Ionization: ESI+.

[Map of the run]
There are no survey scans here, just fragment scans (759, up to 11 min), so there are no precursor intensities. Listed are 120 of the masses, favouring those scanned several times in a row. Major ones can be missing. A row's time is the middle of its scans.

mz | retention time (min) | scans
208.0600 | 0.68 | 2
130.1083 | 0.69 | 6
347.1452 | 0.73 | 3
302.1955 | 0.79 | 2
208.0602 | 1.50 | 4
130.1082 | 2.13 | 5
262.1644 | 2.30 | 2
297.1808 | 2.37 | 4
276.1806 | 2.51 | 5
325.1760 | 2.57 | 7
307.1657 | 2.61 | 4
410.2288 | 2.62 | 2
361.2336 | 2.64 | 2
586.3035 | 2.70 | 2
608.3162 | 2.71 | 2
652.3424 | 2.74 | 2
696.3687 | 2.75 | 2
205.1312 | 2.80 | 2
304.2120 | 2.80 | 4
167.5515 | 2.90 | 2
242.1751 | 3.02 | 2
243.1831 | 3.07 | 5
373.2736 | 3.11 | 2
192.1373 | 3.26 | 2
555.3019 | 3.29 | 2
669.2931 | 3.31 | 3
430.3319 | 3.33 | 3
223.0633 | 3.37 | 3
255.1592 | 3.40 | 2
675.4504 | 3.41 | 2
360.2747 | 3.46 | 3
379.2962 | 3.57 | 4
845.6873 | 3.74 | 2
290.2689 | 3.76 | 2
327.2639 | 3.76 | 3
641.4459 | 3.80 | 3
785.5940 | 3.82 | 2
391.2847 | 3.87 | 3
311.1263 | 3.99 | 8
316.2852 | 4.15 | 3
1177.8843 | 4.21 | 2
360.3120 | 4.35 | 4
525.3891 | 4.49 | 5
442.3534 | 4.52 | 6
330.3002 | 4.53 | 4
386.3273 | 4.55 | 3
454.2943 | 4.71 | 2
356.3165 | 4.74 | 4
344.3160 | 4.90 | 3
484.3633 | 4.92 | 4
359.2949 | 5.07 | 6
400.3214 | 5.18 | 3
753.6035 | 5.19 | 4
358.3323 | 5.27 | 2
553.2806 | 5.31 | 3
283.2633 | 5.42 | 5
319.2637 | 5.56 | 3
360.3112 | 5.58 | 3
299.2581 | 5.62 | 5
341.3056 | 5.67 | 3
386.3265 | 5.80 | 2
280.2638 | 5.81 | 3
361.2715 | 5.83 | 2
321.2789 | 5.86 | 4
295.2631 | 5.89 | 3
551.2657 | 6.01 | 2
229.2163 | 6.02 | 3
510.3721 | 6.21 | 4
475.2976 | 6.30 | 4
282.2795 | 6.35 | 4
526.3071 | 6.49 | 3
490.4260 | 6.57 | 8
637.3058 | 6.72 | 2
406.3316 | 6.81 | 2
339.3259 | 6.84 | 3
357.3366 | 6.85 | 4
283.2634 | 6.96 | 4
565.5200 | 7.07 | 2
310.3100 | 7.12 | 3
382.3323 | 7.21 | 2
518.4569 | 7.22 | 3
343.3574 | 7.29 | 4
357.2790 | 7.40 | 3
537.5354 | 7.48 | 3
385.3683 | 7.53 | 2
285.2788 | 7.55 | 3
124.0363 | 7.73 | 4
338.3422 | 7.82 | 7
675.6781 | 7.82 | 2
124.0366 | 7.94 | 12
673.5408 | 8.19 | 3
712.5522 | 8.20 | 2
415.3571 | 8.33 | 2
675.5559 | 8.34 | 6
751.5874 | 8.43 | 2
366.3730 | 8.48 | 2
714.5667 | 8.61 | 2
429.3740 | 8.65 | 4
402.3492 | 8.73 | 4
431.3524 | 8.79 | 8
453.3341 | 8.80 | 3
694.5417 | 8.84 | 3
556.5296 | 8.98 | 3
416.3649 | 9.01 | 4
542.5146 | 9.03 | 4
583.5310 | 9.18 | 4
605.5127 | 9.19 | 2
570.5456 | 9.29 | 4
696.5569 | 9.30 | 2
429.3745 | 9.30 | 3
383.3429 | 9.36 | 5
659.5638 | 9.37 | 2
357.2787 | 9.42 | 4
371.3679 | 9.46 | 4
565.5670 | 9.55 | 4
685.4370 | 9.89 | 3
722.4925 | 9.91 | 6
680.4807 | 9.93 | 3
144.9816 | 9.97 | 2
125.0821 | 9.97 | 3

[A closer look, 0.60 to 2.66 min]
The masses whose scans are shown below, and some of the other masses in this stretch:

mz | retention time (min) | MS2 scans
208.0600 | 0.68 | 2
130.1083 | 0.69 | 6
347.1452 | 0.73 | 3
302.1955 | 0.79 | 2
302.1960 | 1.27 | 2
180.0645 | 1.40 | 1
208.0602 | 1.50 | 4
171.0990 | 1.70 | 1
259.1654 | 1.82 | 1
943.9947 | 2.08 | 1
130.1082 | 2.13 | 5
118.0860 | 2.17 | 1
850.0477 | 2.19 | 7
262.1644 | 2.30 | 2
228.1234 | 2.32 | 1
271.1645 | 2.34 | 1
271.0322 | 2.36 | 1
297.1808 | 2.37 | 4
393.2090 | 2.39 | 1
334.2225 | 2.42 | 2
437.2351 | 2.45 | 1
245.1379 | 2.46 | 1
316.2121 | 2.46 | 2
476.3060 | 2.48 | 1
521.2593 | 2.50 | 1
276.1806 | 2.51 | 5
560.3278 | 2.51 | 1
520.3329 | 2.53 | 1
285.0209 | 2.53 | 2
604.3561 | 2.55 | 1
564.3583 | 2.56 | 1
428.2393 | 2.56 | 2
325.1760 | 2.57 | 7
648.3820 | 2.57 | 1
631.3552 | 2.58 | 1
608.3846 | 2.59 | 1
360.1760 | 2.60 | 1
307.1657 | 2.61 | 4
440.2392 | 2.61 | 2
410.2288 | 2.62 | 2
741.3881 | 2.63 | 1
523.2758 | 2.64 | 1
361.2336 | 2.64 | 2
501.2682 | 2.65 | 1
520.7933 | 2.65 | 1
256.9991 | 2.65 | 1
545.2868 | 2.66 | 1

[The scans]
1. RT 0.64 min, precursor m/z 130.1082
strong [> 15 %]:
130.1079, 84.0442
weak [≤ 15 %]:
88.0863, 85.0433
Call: Composition C4H12N5+; not identified further. A better scan would help confirm this.

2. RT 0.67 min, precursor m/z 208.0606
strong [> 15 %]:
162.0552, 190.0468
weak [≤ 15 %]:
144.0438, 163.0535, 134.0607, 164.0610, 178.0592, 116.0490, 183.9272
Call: C10H10NO4+; most likely C10H9NO4 as [M+H]+. No structure assigned.
Ranked candidates for C10H9NO4 [M+H]+: 2-(6-hydroxy-2-oxo-1,3-dihydroindol-3-yl)acetic acid, O=C(O)CC1C(=O)Nc2cc(O)ccc21 (0.08) | 2-(7-hydroxy-2-oxo-1,3-dihydroindol-3-yl)acetic acid, O=C(O)CC1C(=O)Nc2c(O)cccc21 (0.07) | 2-(5-hydroxy-2-oxo-1,3-dihydroindol-3-yl)acetic acid, O=C(O)CC1C(=O)Nc2ccc(O)cc21 (in silico) (0.05) | not listed (0.80)
Assigned peaks: 116.0490 = C8H6N+ | 134.0607 = C8H8NO+ | 144.0438 = C9H6NO+ | 162.0552 = C9H8NO2+

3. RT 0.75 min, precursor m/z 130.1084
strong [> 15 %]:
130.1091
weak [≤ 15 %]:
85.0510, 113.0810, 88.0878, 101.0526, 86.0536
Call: C4H12N5+; most likely C4H11N5 as [M+H]+. No structure assigned. Likely class: Organonitrogen compounds. A better scan would help confirm this.
Assigned peaks: 88.0878 = C3H10N3+ | 113.0810 = C4H9N4+ | 130.1091 = C4H12N5+ precursor

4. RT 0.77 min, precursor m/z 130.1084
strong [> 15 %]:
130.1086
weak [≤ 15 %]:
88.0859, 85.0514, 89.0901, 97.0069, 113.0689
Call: C4H12N5+; most likely C4H11N5 as [M+H]+. No structure assigned. Likely class: Organonitrogen compounds.
Assigned peaks: 88.0859 = C3H10N3+ | 130.1086 = C4H12N5+ precursor

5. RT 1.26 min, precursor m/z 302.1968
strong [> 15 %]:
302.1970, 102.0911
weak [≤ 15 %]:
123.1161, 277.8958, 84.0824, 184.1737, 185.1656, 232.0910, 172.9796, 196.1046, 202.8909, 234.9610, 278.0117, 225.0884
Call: Tentative composition C15H28NO5+.

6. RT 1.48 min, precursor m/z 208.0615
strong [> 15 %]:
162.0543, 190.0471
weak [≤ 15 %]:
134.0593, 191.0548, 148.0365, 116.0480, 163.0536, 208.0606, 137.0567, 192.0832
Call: Formula candidates: C10H10NO4+ 0.90. Top candidate: [M+H]+ of C10H9NO4. Under C10H10NO4+: fragment formulas: 162.0543 C9H8NO2+, 134.0593 C8H8NO+. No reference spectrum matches.

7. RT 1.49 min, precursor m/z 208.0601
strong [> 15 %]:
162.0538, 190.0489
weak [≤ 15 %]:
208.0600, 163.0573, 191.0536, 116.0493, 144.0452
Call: Losses from the precursor: H2O to 190.0489, CH2O2 to 162.0538. Small ions: 116.0493 C8H6N+. No formula scored well. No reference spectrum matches.

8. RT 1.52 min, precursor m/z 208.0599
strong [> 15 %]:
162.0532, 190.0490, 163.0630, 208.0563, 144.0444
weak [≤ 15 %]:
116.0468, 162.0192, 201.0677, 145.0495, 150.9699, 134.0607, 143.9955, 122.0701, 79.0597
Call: C10H10NO4+; most likely C10H9NO4 as [M+H]+. No structure assigned.

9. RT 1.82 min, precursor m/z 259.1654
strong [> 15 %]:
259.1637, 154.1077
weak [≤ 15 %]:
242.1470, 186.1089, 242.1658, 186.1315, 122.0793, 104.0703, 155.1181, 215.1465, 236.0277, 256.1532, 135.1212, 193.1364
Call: Small ions: 155.1181 C8H15N2O+, 154.1077 C6H12N5+, 104.0703 C4H10NO2+. No formula scored well. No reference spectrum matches.

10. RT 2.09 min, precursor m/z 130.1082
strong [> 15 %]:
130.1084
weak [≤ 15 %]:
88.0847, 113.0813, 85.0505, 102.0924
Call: C4H12N5+; most likely C4H11N5 as [M+H]+. No structure assigned. A better scan would help confirm this.
Assigned peaks: 113.0813 = C4H9N4+ | 130.1084 = C4H12N5+ precursor

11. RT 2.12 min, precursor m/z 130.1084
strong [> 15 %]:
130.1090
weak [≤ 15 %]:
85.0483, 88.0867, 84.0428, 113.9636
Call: C4H12N5+; most likely C4H11N5 as [M+H]+. No structure assigned. A better scan would help confirm this.
Assigned peaks: 88.0867 = C3H10N3+ | 130.1090 = C4H12N5+ precursor

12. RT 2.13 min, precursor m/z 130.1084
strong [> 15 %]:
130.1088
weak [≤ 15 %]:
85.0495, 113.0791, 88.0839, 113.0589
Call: Tentative composition C4H12N5+. A better scan would help confirm this.

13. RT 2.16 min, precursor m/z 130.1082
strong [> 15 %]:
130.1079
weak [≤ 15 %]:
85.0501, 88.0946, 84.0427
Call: C4H12N5+; most likely C4H11N5 as [M+H]+. No structure assigned.

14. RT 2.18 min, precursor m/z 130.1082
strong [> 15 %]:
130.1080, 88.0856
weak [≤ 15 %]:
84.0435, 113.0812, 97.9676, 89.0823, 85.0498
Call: C4H12N5+; most likely C4H11N5 as [M+H]+. No structure assigned. A better scan would help confirm this.
Assigned peaks: 113.0812 = C4H9N4+ | 130.1080 = C4H12N5+ precursor

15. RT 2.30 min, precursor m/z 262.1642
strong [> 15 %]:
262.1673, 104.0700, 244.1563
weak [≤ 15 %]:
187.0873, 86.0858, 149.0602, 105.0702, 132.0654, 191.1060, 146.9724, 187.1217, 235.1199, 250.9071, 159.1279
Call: Small ions: 132.0654 C5H10NO3+, 105.0702 C8H9+, 104.0700 C4H10NO2+. No formula scored well. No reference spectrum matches.

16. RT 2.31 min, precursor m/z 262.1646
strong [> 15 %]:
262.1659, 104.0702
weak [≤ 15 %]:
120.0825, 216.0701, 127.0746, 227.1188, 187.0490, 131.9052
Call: Small ions: 104.0702 C4H10NO2+. Formula candidates: C12H24NO5+ 0.37. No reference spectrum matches.

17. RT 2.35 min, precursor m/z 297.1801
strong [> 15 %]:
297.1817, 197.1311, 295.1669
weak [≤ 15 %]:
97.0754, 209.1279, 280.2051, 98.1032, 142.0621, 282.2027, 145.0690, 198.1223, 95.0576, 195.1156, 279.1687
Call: Losses from the precursor: H2O to 279.1687. Small ions: 97.0754 C5H9N2+. No formula scored well. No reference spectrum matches.

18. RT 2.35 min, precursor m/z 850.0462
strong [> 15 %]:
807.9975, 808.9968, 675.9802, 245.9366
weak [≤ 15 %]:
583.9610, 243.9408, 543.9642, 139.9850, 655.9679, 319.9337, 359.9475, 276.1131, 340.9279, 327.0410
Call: Tentative composition C36H25KN7O10S3+.
Assigned peaks: 245.9366 = C3H4NO8S2+ | 807.9975 = C33H19KN7O10S3+

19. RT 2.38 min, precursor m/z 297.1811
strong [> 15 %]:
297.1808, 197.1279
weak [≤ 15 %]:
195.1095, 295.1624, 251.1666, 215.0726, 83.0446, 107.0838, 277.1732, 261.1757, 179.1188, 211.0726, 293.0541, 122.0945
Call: Tentative composition C15H25N2O4+.

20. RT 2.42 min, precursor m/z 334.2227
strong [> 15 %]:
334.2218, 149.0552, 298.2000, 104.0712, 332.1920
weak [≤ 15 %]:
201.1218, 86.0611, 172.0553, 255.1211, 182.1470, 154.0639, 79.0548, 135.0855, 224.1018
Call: Losses from the precursor: 2 H2O to 298.2000. Small ions: 104.0712 C4H10NO2+, 79.0548 C6H7+. No formula scored well. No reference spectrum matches.

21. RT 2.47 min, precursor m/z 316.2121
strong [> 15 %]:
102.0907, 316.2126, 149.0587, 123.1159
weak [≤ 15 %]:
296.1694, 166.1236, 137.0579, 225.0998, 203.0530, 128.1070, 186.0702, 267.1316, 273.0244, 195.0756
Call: Tentative composition C16H30NO5+. The call may need more than this one scan.
Assigned peaks: 102.0907 = C5H12NO+ | 123.1159 = C9H15+ | 128.1070 = C7H14NO+ | 149.0587 = C9H9O2+ | 316.2126 = C16H30NO5+ precursor

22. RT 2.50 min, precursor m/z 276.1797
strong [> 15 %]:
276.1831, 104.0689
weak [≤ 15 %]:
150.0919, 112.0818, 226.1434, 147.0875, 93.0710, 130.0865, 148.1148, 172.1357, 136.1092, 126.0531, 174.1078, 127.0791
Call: Small ions: 130.0865 C6H12NO2+. No formula scored well. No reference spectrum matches.

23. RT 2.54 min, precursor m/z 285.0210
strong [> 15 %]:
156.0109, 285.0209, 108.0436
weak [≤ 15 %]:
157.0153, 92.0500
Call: Best structure, with high confidence: Sulfachloropyridazine, Nc1ccc(S(=O)(=O)Nc2ccc(Cl)nn2)cc1 (C10H9ClN4O2S, [M+H]+). Likely class: Benzene and substituted derivatives.
Ranked candidates for C10H9ClN4O2S [M+H]+: Sulfachloropyridazine, Nc1ccc(S(=O)(=O)Nc2ccc(Cl)nn2)cc1 (0.91) | Sulfaclozine, Nc1ccc(S(=O)(=O)Nc2cncc(Cl)n2)cc1 (0.04) | not listed (0.05)
Assigned peaks: 92.0500 = C6H6N+ | 108.0436 = C6H6NO+ | 156.0109 = C6H6NO2S+ | 285.0209 = C10H10ClN4O2S+ precursor

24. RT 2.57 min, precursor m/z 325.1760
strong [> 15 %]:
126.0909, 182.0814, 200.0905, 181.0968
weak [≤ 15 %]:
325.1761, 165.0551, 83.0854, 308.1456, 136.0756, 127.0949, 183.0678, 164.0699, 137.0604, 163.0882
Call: Tentative composition C16H25N2O5+.
Assigned peaks: 83.0854 = C6H11+ | 126.0909 = C7H12NO+ | 136.0756 = C8H10NO+ | 137.0604 = C8H9O2+ | 164.0699 = C9H10NO2+ | 165.0551 = C9H9O3+ | 181.0968 = C9H13N2O2+ | 182.0814 = C9H12NO3+ | 200.0905 = C9H14NO4+ | 325.1761 = C16H25N2O5+ precursor

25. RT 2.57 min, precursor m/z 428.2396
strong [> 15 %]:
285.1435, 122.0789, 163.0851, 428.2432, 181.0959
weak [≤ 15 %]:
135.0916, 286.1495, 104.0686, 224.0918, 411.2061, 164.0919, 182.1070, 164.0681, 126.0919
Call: Small ions: 135.0916 C8H11N2+, 126.0919 C7H12NO+. No formula scored well. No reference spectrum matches.

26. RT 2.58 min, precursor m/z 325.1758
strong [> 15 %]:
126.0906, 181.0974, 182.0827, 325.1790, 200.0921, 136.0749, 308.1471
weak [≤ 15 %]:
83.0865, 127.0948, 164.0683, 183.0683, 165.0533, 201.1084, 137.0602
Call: Tentative composition C16H25N2O5+.
Assigned peaks: 126.0906 = C7H12NO+ | 136.0749 = C8H10NO+ | 137.0602 = C8H9O2+ | 181.0974 = C9H13N2O2+ | 200.0921 = C9H14NO4+ | 308.1471 = C16H22NO5+ | 325.1790 = C16H25N2O5+ precursor

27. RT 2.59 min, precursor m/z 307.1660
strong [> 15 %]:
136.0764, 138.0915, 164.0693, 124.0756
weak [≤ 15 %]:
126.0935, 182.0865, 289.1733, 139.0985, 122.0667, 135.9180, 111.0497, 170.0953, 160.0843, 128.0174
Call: Composition C16H23N2O4+; not identified further. A better scan would help confirm this.
Assigned peaks: 124.0756 = C7H10NO+ | 136.0764 = C8H10NO+ | 138.0915 = C8H12NO+ | 170.0953 = C12H12N+

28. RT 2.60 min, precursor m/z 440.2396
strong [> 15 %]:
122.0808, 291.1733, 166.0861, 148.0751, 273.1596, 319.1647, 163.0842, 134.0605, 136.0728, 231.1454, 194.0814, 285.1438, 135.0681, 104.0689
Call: Small ions: 122.0808 C4H12NO3+. Formula candidates: C21H34N3O7+ 0.22. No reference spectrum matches.

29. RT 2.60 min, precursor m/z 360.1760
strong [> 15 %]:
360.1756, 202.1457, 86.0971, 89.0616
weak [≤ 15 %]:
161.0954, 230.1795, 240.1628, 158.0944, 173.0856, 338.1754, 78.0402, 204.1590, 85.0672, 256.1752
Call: Small ions: 86.0971 C5H12N+. No formula scored well. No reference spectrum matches.

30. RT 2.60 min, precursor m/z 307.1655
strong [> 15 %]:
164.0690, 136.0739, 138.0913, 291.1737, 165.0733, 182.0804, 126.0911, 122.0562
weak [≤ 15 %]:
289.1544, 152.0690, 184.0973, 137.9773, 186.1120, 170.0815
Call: Tentative composition C16H23N2O4+. Another ion of the same compound would help confirm this.

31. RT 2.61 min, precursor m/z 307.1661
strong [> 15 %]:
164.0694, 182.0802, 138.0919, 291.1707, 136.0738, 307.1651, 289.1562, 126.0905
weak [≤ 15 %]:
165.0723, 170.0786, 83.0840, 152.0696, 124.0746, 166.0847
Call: Composition C16H23N2O4+; not identified further. A better scan would help confirm this.
Assigned peaks: 124.0746 = C7H10NO+ | 126.0905 = C7H12NO+ | 138.0919 = C8H12NO+ | 152.0696 = C8H10NO2+ | 164.0694 = C9H10NO2+ | 182.0802 = C9H12NO3+ | 307.1651 = C16H23N2O4+ precursor

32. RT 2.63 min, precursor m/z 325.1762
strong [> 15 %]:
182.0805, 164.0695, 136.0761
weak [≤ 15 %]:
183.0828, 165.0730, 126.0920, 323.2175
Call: C16H25N2O5+; most likely C16H24N2O5 as [M+H]+. No structure assigned. A better scan would help confirm this.
Assigned peaks: 126.0920 = C7H12NO+ | 136.0761 = C8H10NO+ | 164.0695 = C9H10NO2+ | 182.0805 = C9H12NO3+

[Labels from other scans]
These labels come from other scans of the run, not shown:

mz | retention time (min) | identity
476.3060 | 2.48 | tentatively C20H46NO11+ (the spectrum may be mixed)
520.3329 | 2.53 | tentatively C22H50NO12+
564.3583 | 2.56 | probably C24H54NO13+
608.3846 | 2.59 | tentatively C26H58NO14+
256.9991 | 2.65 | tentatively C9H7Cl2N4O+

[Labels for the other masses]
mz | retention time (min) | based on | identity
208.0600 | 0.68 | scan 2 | probably C10H9NO4 [M+H]+
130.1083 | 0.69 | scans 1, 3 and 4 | probably C4H11N5 [M+H]+
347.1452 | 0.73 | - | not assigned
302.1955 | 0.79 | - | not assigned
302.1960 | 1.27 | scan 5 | tentatively C15H28NO5+
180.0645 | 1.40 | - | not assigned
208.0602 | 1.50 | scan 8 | probably C10H9NO4 [M+H]+
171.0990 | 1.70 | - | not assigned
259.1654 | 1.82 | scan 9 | not assigned
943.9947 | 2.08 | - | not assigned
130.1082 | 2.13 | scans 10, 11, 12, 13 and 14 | probably C4H11N5 [M+H]+
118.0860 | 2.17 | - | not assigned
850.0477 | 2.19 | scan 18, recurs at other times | tentatively C36H25KN7O10S3+ (perhaps background, or a peak's tail)
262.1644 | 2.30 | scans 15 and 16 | not assigned
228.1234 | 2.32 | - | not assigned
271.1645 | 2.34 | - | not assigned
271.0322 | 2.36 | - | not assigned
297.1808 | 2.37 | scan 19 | tentatively C15H25N2O4+
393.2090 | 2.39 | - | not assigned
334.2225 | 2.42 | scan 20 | not assigned
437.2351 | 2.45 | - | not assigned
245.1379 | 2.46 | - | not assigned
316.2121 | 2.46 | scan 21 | tentatively C16H30NO5+
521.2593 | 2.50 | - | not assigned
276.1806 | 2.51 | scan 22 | not assigned
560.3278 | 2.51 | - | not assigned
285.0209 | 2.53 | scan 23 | Sulfachloropyridazine, C10H9ClN4O2S [M+H]+, often an added standard
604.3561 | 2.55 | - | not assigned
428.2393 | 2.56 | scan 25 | not assigned
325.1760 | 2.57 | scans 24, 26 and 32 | probably C16H24N2O5 [M+H]+
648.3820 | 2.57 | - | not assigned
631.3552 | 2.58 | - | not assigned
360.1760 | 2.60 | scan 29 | not assigned
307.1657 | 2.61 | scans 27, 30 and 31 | probably C16H23N2O4+
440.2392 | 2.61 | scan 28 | not assigned
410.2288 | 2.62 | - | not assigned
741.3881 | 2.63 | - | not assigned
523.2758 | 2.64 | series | probably a PEG-type polymer or detergent, in a series 44.026 Da apart in neutral mass
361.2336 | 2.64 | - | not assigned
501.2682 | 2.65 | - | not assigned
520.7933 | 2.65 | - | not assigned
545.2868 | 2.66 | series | probably a PEG-type polymer or detergent, in a series 44.026 Da apart in neutral mass